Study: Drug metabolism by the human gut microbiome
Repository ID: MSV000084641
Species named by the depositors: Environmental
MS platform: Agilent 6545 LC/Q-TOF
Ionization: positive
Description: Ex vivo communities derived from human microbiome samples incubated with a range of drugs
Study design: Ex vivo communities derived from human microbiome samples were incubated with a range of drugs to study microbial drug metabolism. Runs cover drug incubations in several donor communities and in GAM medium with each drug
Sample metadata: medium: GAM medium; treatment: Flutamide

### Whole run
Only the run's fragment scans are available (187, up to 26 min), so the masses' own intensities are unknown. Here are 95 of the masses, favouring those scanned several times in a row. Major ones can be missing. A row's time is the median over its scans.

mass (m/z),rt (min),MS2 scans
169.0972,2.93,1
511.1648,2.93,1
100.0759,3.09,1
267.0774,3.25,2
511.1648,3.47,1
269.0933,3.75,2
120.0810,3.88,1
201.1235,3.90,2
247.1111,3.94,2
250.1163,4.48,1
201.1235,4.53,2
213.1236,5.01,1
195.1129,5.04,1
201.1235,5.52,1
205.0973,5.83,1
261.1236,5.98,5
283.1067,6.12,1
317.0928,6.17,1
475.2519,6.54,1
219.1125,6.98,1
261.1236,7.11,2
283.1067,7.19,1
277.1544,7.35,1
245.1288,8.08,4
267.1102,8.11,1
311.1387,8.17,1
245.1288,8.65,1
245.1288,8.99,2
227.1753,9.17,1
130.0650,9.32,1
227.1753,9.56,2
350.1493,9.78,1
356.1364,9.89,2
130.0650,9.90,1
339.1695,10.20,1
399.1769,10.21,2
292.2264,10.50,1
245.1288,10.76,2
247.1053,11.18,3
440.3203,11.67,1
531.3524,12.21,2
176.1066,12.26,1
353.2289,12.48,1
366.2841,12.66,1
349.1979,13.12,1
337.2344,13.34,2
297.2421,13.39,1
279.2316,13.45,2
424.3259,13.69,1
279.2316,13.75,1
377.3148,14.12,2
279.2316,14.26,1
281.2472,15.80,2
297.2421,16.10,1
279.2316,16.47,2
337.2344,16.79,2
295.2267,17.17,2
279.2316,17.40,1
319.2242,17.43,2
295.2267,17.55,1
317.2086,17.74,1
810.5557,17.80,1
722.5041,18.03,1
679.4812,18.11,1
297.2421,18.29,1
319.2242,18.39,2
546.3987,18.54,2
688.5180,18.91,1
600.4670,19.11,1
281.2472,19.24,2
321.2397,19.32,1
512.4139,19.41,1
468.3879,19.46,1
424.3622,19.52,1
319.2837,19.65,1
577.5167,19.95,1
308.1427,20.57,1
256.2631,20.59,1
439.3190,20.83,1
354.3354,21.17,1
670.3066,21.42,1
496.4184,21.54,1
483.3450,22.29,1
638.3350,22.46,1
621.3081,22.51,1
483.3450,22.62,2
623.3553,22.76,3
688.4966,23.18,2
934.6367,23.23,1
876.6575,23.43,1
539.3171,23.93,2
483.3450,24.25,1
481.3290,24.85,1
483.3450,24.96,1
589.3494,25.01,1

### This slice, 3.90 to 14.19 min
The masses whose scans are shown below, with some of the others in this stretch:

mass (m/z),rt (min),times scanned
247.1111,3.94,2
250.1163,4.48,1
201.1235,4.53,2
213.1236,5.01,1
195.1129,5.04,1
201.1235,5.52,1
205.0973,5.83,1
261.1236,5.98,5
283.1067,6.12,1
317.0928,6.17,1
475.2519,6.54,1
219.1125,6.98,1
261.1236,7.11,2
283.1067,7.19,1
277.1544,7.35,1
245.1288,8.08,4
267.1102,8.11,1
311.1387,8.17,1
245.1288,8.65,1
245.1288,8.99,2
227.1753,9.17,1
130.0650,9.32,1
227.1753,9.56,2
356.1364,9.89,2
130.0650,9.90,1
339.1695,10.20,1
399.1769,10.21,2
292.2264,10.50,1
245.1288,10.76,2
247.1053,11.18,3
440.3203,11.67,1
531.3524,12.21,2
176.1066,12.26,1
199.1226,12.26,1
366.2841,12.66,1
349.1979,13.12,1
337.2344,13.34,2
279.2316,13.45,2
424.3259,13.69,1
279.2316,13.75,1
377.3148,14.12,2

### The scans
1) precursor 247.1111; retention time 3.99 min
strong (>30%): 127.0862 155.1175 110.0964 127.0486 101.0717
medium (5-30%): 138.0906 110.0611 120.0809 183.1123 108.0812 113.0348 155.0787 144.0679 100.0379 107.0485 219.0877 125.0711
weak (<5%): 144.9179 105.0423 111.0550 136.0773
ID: C10H19N2O3S+; most likely C10H18N2O3S as [M+H]+. No structure assigned. Estimated probability 0.94. Class: Carboxylic acids and derivatives.
Assigned peaks: 100.0379 C4H6NO2+; 101.0717 C4H9N2O+; 107.0485 C7H7O+; 108.0812 C7H10N+; 110.0611 C6H8NO+; 110.0964 C7H12N+; 113.0348 C4H5N2O2+; 120.0809 C8H10N+; 125.0711 C6H9N2O+; 127.0486 C5H7N2O2+; 127.0862 C6H11N2O+; 138.0906 C8H12NO+; 155.1175 C8H15N2O+ (C2H4O2S lost); 183.1123 C9H15N2O2+ (CH4OS lost)

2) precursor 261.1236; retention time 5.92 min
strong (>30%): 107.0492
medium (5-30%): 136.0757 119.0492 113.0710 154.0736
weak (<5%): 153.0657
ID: Tentative: cyclo(tyrosyl-prolyl) (C14H16N2O3, [M+H]+), O=C1NC(Cc2ccc(O)cc2)C(=O)N2CCCC12, or a close isomer.
Assigned peaks: 107.0492 C7H7O+; 113.0710 C5H9N2O+; 119.0492 C8H7O+; 136.0757 C8H10NO+; 153.0657 C7H9N2O2+

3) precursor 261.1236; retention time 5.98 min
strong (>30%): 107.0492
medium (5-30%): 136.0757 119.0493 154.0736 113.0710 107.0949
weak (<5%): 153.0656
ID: Tentative: cyclo(tyrosyl-prolyl) (C14H16N2O3, [M+H]+), O=C1NC(Cc2ccc(O)cc2)C(=O)N2CCCC12, or a close isomer. Compound class: Organic acids and derivatives > Carboxylic acids and derivatives.
Assigned peaks: 107.0492 C7H7O+; 113.0710 C5H9N2O+; 119.0493 C8H7O+; 136.0757 C8H10NO+; 153.0656 C7H9N2O2+

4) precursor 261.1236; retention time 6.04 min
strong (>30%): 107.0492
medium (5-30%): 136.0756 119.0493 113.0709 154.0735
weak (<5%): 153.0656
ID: C14H16N2O3, [M+H]+: cyclo(tyrosyl-prolyl) or an isomer (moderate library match). c1cc(O)ccc1CC1NC(=O)C2CCCN2C1=O. Belongs to Organic acids and derivatives / Carboxylic acids and derivatives.
Assigned peaks: 107.0492 C7H7O+; 113.0709 C5H9N2O+; 119.0493 C8H7O+; 136.0756 C8H10NO+; 153.0656 C7H9N2O2+

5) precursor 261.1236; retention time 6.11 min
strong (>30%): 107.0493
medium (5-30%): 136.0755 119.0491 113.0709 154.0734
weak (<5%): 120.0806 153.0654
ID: [M+H]+ of C14H16N2O3. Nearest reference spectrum cyclo(tyrosyl-prolyl), O=C1NC(Cc2ccc(O)cc2)C(=O)N2CCCC12; the fit is partial, so an isomer is as likely.
Assigned peaks: 107.0493 C7H7O+; 113.0709 C5H9N2O+; 119.0491 C8H7O+; 136.0755 C8H10NO+; 153.0654 C7H9N2O2+

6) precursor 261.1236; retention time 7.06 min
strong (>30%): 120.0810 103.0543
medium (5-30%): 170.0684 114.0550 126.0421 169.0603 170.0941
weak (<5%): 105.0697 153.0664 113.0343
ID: Level 3: C14H16N2O3 | [M+H]+ | cyclo(Phe-4-Hyp) or isomer | O=C1NC(Cc2ccccc2)C(=O)N2CC(O)CC12. Class: Carboxylic acids and derivatives.
Assigned peaks: 103.0543 C8H7+; 105.0697 C8H9+; 113.0343 C4H5N2O2+; 114.0550 C5H8NO2+; 120.0810 C8H10N+; 153.0664 C7H9N2O2+; 169.0603 C7H9N2O3+ (C7H8 lost)

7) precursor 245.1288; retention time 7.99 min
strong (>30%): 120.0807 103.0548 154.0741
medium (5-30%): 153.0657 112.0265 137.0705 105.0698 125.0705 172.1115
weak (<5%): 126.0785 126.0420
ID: The ion is C14H17N2O2+. Estimated probability 1.00. Class: Carboxylic acids and derivatives.
Assigned peaks: 103.0548 C8H7+; 105.0698 C8H9+; 120.0807 C8H10N+; 125.0705 C6H9N2O+; 137.0705 C7H9N2O+; 153.0657 C7H9N2O2+ (C7H8 lost); 172.1115 C12H14N+ (C2H3NO2 lost)

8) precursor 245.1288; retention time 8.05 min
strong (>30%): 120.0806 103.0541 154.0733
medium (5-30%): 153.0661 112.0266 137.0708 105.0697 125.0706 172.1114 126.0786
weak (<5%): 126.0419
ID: The ion is C14H17N2O2+. Estimated probability 1.00. Class: Carboxylic acids and derivatives.
Assigned peaks: 103.0541 C8H7+; 105.0697 C8H9+; 120.0806 C8H10N+; 125.0706 C6H9N2O+; 137.0708 C7H9N2O+; 153.0661 C7H9N2O2+ (C7H8 lost); 172.1114 C12H14N+ (C2H3NO2 lost)

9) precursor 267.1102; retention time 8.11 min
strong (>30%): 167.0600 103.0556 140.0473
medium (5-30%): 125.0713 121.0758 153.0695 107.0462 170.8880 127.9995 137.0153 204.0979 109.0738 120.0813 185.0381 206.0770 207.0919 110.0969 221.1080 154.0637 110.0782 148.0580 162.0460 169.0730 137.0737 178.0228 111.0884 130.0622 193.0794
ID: [M+Na]+ of C14H16N2O2; probably cyclo(L-Phe-D-Pro), O=C1NC(Cc2ccccc2)C(=O)N2CCCC12 or a near isomer. This ion alone may not settle the call. Estimated probability 0.82.
Assigned peaks: 107.0462 C5H8NaO+; 109.0738 C4H10N2Na+; 110.0969 C7H12N+; 120.0813 C8H10N+; 121.0758 C7H9N2+; 125.0713 C6H9N2O+; 130.0622 C7H9NNa+; 140.0473 C8H7NNa+; 153.0695 C12H9+; 167.0600 C11H7N2+; 169.0730 C9H10N2Na+ (C5H6O2 lost); 207.0919 C14H11N2+

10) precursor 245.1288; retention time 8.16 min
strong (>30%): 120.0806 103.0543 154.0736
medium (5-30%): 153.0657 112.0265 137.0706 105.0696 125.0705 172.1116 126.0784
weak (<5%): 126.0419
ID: Appears at about the same time as scan 9, and together they fit one molecule, C14H16N2O2, as [M+Na]+ there and [M+H]+ here. The ion is then C14H17N2O2+.
Assigned peaks: 103.0543 C8H7+; 105.0696 C8H9+; 120.0806 C8H10N+; 125.0705 C6H9N2O+; 137.0706 C7H9N2O+; 153.0657 C7H9N2O2+ (C7H8 lost); 172.1116 C12H14N+ (C2H3NO2 lost)

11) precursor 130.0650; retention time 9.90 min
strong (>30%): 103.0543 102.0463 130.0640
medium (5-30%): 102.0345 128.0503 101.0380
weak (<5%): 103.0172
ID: The ion is C9H8N+. Estimated probability 0.98.
Assigned peaks: 101.0380 C8H5+ (CH3N lost); 102.0345 C7H4N+ (C2H4 lost); 103.0543 C8H7+ (HCN lost); 130.0640 C9H8N+ (precursor)

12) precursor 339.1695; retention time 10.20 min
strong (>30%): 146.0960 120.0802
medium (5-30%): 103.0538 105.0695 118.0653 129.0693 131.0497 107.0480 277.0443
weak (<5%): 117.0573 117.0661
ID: The ion is C20H23N2O3+. Estimated probability 0.99. Class: Carboxylic acids and derivatives.
Assigned peaks: 103.0538 C8H7+; 105.0695 C8H9+; 107.0480 C7H7O+; 118.0653 C8H8N+; 120.0802 C8H10N+; 129.0693 C10H9+; 131.0497 C9H7O+; 146.0960 C10H12N+

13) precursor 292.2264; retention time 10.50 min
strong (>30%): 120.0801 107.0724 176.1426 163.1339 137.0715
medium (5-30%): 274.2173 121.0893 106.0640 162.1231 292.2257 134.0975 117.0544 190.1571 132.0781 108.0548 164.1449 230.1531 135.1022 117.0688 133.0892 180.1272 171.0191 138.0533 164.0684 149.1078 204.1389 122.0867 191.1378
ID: C18H30NO2+; most likely C18H29NO2 as [M+H]+. No structure assigned. Estimated probability 0.98.
Assigned peaks: 106.0640 C7H8N+; 117.0688 C9H9+; 120.0801 C8H10N+; 134.0975 C9H12N+; 176.1426 C12H18N+; 190.1571 C13H20N+; 204.1389 C13H18NO+ (C5H12O lost); 230.1531 C15H20NO+; 274.2173 C18H28NO+ (H2O lost); 292.2257 C18H30NO2+ (precursor)

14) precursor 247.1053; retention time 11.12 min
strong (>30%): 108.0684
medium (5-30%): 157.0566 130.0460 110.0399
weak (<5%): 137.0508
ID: Candidate ion formulas, none certain: C11H14F3N2O+ 0.34.

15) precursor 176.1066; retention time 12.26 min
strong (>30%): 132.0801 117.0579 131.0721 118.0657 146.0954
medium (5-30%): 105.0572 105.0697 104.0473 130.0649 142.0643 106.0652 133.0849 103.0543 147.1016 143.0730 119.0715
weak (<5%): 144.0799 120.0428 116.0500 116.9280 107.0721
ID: C11H14NO+; most likely C11H13NO as [M+H]+. No structure assigned. Estimated probability 0.91.
Assigned peaks: 103.0543 C8H7+ (C3H7NO lost); 105.0697 C8H9+ (C3H5NO lost); 106.0652 C7H8N+ (C4H6O lost); 118.0657 C8H8N+ (C3H6O lost); 130.0649 C9H8N+ (C2H6O lost); 132.0801 C9H10N+ (C2H4O lost); 142.0643 C10H8N+; 146.0954 C10H12N+ (CH2O lost)

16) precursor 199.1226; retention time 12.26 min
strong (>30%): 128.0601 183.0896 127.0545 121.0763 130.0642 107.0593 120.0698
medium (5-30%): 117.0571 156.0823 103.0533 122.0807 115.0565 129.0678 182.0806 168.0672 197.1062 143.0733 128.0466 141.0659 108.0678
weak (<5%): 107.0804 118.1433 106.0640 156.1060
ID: Ion formula probably C13H15N2+. The call may need more than this one scan. Some main peaks are unassigned, so the spectrum may be mixed.

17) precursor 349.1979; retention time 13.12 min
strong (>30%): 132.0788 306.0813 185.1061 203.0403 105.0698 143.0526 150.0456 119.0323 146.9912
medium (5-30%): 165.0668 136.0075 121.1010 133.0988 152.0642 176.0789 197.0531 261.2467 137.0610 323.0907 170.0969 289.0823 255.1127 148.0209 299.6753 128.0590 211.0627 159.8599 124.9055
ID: Fragments with one fitting formula: 170.0969 C12H12N+, 121.1010 C9H13+, 105.0698 C8H9+.

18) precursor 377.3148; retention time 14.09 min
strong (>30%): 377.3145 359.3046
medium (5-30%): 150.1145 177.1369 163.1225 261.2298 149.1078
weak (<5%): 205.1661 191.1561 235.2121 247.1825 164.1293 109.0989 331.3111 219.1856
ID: C23H41N2O2+; most likely C23H40N2O2 as [M+H]+. No structure assigned. Estimated probability 0.80.
Assigned peaks: 149.1078 C9H13N2+; 163.1225 C10H15N2+; 177.1369 C11H17N2+; 261.2298 C17H29N2+; 359.3046 C23H39N2O+ (H2O lost); 377.3145 C23H41N2O2+ (precursor)

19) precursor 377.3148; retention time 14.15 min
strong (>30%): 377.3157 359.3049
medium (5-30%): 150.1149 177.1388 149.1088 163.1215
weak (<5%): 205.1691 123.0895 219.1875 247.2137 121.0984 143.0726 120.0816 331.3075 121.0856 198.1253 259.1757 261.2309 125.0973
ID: C23H41N2O2+; most likely C23H40N2O2 as [M+H]+. No structure assigned. Estimated probability 0.80.
Assigned peaks: 163.1215 C10H15N2+; 177.1388 C11H17N2+; 205.1691 C13H21N2+; 359.3049 C23H39N2O+ (H2O lost); 377.3157 C23H41N2O2+ (precursor)

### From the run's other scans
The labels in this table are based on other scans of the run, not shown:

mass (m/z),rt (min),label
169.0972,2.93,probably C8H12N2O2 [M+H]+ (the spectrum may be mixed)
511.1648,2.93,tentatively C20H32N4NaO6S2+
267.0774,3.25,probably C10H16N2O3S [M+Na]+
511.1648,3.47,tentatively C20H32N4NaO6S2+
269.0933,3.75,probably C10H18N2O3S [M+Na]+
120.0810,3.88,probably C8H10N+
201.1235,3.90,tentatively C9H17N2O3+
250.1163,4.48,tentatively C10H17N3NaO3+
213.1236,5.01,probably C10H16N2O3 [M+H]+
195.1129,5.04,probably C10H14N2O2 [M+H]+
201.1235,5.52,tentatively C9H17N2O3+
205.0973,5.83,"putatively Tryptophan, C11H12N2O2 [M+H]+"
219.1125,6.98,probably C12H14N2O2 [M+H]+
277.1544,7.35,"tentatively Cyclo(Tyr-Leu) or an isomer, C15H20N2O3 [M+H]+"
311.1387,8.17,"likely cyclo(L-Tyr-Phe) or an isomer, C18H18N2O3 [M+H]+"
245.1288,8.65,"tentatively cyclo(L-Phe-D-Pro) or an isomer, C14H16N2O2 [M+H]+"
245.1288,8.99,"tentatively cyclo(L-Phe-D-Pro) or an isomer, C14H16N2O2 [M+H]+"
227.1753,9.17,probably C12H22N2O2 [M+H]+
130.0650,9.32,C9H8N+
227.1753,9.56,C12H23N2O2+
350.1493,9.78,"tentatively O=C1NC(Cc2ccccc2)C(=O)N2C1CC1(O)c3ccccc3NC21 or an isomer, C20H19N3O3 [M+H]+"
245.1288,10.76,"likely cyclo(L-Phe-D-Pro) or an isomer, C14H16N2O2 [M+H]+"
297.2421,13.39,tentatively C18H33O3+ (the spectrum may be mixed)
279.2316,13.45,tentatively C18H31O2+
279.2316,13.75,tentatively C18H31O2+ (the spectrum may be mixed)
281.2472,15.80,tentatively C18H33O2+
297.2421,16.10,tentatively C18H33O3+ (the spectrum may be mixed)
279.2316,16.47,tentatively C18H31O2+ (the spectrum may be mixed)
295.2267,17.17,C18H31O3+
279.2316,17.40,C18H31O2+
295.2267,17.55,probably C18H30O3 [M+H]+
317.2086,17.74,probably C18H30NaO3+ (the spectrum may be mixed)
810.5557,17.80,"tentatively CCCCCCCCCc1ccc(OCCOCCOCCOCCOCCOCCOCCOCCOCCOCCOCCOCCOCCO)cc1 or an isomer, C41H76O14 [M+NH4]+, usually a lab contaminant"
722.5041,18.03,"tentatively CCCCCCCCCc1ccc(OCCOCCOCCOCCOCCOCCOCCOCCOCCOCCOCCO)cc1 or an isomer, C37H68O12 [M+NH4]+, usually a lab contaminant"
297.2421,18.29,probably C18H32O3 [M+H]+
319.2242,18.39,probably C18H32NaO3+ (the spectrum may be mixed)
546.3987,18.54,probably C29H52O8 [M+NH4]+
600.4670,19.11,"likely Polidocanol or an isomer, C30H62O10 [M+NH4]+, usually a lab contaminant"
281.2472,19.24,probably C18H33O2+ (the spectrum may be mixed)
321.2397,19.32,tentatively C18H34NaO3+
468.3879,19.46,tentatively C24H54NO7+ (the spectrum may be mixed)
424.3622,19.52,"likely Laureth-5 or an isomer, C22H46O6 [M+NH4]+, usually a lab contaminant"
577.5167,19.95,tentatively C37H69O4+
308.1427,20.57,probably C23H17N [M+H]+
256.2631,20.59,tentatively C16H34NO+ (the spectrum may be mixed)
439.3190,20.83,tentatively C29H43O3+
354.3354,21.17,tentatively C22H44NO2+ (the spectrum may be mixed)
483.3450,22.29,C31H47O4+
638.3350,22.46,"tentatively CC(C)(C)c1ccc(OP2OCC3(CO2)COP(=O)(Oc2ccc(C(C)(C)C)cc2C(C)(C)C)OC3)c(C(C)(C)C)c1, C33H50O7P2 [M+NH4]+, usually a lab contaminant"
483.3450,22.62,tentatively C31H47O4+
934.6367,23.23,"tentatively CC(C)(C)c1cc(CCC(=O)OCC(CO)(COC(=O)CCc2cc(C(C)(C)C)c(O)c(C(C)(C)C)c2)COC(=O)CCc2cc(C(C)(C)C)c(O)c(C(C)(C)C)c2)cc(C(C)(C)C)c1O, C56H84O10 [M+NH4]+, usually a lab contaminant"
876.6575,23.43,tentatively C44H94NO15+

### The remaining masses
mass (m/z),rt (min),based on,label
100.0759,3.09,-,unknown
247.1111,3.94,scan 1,probably C10H18N2O3S [M+H]+
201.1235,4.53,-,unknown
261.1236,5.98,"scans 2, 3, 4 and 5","tentatively cyclo(tyrosyl-prolyl) or an isomer, C14H16N2O3 [M+H]+"
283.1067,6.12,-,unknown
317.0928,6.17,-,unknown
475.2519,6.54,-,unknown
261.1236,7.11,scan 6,"tentatively cyclo(Phe-4-Hyp) or an isomer, C14H16N2O3 [M+H]+"
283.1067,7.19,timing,probably [M+Na]+ of the molecule that gives 261.1236 (tentatively cyclo(Phe-4-Hyp) or an isomer)
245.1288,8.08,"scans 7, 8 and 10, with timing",probably [M+H]+ of the molecule that gives 267.1102 (likely cyclo(L-Phe-D-Pro) or an isomer)
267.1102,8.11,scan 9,"likely cyclo(L-Phe-D-Pro) or an isomer, C14H16N2O2 [M+Na]+"
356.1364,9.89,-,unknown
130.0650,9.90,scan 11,C9H8N+
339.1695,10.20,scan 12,C20H23N2O3+
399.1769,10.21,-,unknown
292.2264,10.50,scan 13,probably C18H29NO2 [M+H]+
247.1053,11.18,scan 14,unknown
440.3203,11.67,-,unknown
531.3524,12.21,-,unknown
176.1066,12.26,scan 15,probably C11H13NO [M+H]+
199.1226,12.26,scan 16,tentatively C13H15N2+ (the spectrum may be mixed)
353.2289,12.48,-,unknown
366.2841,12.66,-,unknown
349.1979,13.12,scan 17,unknown
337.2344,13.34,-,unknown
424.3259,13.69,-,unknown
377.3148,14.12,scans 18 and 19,probably C23H40N2O2 [M+H]+
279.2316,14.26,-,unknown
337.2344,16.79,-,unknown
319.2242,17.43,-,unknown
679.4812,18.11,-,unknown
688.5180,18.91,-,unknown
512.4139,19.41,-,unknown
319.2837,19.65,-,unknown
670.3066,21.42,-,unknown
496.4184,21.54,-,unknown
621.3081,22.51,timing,"probably [M+H]+ of the molecule that gives 638.3350 (C33H50O7P2), usually a lab contaminant"
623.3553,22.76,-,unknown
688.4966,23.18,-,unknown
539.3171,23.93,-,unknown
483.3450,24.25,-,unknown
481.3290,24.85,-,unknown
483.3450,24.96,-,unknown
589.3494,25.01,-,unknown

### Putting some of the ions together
- At 7.11 min, 2 masses probably come from one molecule, tentatively cyclo(Phe-4-Hyp) or an isomer (C14H16N2O3): 261.1236 [M+H]+ and 283.1067 [M+Na]+.
- At 8.11 min, 2 masses probably come from one molecule, likely cyclo(L-Phe-D-Pro) or an isomer (C14H16N2O2): 267.1102 [M+Na]+ and 245.1288 [M+H]+.
- At 22.46 min, 2 masses probably come from one molecule, tentatively CC(C)(C)c1ccc(OP2OCC3(CO2)COP(=O)(Oc2ccc(C(C)(C)C)cc2C(C)(C)C)OC3)c(C(C)(C)C)c1 (C33H50O7P2), usually a lab contaminant: 638.3350 [M+NH4]+ and 621.3081 [M+H]+.